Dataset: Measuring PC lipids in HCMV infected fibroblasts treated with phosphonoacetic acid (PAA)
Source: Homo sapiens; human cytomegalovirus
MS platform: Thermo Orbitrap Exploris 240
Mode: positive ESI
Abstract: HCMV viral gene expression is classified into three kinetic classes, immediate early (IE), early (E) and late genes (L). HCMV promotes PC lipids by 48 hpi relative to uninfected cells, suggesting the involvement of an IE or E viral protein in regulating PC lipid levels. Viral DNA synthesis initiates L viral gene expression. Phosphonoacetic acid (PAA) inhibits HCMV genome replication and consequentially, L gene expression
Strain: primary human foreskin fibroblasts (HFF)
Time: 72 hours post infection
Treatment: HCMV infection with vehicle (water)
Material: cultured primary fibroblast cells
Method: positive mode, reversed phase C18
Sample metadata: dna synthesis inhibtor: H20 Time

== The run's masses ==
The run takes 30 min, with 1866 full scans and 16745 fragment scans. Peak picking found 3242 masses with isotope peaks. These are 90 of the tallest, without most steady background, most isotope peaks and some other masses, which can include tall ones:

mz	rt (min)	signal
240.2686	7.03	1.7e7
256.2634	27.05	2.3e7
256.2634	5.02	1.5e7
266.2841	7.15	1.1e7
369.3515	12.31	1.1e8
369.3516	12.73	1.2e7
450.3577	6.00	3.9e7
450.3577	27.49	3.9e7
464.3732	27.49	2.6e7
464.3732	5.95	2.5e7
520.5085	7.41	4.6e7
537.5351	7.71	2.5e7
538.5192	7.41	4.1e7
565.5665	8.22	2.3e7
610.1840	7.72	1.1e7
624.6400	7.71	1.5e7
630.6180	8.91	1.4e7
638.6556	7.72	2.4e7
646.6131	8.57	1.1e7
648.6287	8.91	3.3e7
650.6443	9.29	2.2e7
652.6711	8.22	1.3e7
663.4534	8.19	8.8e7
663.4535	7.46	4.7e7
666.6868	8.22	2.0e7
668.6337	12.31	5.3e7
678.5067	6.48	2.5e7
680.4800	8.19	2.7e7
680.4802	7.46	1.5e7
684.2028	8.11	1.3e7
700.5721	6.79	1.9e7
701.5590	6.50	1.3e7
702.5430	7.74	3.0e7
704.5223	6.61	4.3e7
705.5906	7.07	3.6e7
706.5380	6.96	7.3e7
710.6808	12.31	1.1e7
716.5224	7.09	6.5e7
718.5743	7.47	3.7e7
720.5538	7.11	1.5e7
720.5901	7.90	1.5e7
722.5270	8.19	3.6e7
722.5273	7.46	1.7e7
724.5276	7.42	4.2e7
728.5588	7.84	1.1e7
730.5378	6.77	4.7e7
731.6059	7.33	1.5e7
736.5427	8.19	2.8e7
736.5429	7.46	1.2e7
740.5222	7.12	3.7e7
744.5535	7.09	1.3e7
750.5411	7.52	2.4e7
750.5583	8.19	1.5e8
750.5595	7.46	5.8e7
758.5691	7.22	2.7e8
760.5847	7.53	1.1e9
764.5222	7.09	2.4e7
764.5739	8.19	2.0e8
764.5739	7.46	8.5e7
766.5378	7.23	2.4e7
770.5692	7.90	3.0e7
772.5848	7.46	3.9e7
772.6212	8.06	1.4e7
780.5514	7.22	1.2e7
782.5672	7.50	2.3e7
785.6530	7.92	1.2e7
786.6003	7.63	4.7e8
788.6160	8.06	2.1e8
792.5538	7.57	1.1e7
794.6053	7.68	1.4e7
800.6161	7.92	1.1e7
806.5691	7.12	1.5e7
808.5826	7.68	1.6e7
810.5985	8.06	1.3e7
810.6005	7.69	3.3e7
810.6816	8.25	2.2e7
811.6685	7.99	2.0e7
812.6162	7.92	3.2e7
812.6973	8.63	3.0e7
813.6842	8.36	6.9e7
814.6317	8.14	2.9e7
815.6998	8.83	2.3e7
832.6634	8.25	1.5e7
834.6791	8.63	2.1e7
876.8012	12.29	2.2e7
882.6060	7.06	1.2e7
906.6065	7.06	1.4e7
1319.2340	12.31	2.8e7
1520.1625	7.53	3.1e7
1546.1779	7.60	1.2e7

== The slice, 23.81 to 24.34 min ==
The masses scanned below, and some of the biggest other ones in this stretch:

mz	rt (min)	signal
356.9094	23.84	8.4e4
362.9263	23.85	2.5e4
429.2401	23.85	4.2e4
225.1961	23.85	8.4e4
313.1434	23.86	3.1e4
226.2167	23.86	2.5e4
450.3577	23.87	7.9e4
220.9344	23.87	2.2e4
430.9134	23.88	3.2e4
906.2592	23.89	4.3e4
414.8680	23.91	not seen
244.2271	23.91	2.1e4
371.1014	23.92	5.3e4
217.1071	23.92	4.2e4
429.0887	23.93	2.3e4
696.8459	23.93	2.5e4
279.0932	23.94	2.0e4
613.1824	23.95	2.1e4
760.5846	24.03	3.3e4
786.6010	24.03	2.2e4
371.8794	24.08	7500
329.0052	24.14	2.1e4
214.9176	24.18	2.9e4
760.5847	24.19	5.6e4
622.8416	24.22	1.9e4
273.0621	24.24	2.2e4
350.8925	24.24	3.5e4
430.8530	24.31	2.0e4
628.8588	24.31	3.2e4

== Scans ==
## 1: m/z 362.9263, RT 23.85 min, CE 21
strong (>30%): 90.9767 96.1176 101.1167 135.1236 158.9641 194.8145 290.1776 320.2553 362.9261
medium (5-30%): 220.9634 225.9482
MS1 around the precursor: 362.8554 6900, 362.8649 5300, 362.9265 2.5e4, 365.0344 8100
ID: Likely salt cluster ion. This scan alone may not settle the call.

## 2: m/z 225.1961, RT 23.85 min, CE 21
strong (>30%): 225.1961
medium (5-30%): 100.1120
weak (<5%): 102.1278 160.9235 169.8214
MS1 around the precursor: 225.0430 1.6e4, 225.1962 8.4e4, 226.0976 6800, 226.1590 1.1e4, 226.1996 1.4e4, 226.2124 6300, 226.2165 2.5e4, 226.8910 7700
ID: Ion C13H25N2O+, likely [M+H]+ of C13H24N2O; structure open.
Peak formulas, by exact mass:
  m/z 225.1961 C13H25N2O+ (precursor)
  m/z 102.1278 C6H16N+ loss of C7H9NO
  m/z 100.1120 C6H14N+ loss of C7H11NO
Candidates for C13H24N2O [M+H]+, with the chance of each:
  0.36 Dicyclohexylurea, O=C(NC1CCCCC1)NC1CCCCC1
  0.64 not listed

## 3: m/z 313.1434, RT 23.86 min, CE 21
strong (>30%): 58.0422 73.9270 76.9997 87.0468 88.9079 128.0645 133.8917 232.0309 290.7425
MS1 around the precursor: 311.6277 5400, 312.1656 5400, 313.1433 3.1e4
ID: Tentative composition C19H21O4+. This scan alone may not settle the call. Some main peaks are unassigned, so the spectrum may be mixed.

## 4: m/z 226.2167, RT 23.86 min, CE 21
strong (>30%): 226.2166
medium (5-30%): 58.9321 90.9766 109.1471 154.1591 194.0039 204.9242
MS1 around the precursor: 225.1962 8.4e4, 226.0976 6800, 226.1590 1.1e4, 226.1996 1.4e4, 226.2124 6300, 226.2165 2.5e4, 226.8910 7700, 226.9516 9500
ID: Tentative composition C14H28NO+. This scan alone may not settle the call. The spectrum may be mixed.

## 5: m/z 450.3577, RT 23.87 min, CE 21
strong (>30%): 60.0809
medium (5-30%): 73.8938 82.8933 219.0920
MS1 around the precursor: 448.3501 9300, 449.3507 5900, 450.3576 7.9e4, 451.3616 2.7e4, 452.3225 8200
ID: Tentative composition C27H48NO4+.
Peak formulas, by exact mass:
  m/z 60.0809 C3H10N+

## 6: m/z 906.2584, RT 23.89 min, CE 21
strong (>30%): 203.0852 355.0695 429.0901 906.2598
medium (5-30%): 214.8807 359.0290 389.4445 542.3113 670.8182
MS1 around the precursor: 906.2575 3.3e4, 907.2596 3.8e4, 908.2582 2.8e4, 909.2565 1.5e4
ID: Likely siloxane background ion.

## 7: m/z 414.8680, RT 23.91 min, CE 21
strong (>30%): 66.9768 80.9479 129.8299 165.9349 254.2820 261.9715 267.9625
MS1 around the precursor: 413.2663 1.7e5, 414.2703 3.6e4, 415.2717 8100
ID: Likely inorganic or metal-containing ion.

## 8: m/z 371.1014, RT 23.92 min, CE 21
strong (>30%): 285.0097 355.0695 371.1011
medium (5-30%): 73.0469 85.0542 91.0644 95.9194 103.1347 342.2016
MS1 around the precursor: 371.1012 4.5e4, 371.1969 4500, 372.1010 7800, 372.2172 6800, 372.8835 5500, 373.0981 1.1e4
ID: Likely siloxane background ion.

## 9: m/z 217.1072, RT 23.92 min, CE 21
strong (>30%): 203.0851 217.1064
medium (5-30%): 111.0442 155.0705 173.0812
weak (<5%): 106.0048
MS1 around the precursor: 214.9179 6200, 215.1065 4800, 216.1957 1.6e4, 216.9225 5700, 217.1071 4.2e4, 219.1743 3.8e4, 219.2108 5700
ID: Tentative composition C10H17O5+. This scan alone may not settle the call.
Peak formulas, by exact mass:
  m/z 217.1064 C10H17O5+ (precursor)
  m/z 173.0812 C8H13O4+ loss of C2H4O
  m/z 155.0705 C8H11O3+ loss of C2H6O2
  m/z 111.0442 C6H7O2+ loss of C4H10O3
Candidates for C10H16O5 [M+H]+, with the chance of each:
  0.10 Lactone G (AA-DEG), O=C1CCCCC(=O)OCCOCCO1
  0.90 not listed

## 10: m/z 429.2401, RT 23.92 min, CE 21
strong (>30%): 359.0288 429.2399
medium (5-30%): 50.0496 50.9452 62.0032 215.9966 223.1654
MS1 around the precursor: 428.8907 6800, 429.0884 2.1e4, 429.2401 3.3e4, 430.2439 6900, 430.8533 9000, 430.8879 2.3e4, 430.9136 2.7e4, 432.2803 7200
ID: Likely siloxane background ion. This scan alone may not settle the call.

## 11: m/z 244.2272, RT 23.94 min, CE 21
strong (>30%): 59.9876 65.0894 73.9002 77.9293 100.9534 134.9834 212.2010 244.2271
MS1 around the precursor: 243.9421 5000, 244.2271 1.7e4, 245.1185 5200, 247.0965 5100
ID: Tentative composition C14H30NO2+. This ion alone may not settle the call. Some main peaks are unassigned, so the spectrum may be mixed.

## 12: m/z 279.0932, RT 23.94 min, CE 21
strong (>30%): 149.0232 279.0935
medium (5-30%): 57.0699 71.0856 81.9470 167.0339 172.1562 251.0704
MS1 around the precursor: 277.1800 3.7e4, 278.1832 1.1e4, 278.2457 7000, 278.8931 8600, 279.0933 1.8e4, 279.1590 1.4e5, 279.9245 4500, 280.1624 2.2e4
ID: No annotation. The spectrum may be mixed.

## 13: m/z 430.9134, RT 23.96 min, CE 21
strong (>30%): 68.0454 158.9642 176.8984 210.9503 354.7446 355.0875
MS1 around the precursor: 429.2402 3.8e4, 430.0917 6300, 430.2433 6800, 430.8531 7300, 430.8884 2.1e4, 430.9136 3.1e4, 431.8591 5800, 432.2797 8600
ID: Likely salt cluster ion. The spectrum may be mixed.

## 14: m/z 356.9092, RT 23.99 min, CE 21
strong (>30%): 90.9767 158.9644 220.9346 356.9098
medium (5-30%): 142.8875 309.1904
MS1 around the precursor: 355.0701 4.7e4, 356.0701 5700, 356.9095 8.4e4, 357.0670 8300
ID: Likely inorganic or metal-containing ion. This scan alone may not settle the call.

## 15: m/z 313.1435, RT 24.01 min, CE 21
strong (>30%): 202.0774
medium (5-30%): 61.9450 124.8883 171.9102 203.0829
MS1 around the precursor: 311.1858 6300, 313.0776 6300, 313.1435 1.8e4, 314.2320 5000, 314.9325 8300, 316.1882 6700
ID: Tentative composition C19H21O4+. This scan alone may not settle the call.
Peak formulas, by exact mass:
  m/z 202.0774 C16H10+•

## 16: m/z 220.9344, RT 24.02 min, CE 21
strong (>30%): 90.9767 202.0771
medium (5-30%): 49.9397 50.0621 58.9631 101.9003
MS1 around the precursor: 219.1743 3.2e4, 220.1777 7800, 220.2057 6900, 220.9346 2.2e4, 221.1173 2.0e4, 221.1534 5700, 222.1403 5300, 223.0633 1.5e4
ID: Likely inorganic or metal-containing ion. The spectrum may be mixed.

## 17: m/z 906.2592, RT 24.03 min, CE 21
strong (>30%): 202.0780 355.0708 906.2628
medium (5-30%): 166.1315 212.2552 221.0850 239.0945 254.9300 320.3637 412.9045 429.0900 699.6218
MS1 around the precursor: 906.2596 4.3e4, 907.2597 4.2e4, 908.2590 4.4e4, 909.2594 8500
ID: Likely siloxane background ion. This scan alone may not settle the call.

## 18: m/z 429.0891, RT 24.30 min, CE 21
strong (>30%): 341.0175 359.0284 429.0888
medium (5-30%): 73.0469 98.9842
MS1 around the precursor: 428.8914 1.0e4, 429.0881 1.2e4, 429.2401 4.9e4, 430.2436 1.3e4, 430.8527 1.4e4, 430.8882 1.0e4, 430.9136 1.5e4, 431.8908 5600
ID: Likely siloxane background ion. The spectrum may be mixed.

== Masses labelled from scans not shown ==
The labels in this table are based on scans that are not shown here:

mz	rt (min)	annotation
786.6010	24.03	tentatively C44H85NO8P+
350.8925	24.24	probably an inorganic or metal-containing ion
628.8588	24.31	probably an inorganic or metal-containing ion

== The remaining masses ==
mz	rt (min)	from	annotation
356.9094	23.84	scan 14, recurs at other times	probably an inorganic or metal-containing ion (perhaps background, or a peak's tail)
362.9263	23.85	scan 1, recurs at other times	probably a salt cluster ion (perhaps background, or a peak's tail)
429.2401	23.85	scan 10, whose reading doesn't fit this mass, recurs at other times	unassigned (perhaps background, or a peak's tail)
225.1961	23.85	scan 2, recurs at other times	probably C13H24N2O [M+H]+ (perhaps background, or a peak's tail)
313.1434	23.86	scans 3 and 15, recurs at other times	tentatively C19H21O4+ (the spectrum may be mixed) (perhaps background, or a peak's tail)
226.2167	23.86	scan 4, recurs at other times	tentatively C14H28NO+ (the spectrum may be mixed) (perhaps background, or a peak's tail)
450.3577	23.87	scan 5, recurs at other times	tentatively C27H48NO4+ (perhaps background, or a peak's tail)
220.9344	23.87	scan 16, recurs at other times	probably an inorganic or metal-containing ion (perhaps background, or a peak's tail)
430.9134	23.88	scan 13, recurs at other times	probably a salt cluster ion (perhaps background, or a peak's tail)
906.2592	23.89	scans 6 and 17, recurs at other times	probably a siloxane background ion (perhaps background, or a peak's tail)
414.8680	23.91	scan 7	probably an inorganic or metal-containing ion (not in the survey scan, so doubtful)
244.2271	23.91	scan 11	tentatively C14H30NO2+ (the spectrum may be mixed)
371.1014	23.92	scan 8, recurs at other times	probably a siloxane background ion (perhaps background, or a peak's tail)
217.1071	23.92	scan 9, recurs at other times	tentatively C10H17O5+ (perhaps background, or a peak's tail)
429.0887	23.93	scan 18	probably a siloxane background ion
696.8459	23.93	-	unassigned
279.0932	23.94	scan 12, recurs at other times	unassigned (perhaps background, or a peak's tail)
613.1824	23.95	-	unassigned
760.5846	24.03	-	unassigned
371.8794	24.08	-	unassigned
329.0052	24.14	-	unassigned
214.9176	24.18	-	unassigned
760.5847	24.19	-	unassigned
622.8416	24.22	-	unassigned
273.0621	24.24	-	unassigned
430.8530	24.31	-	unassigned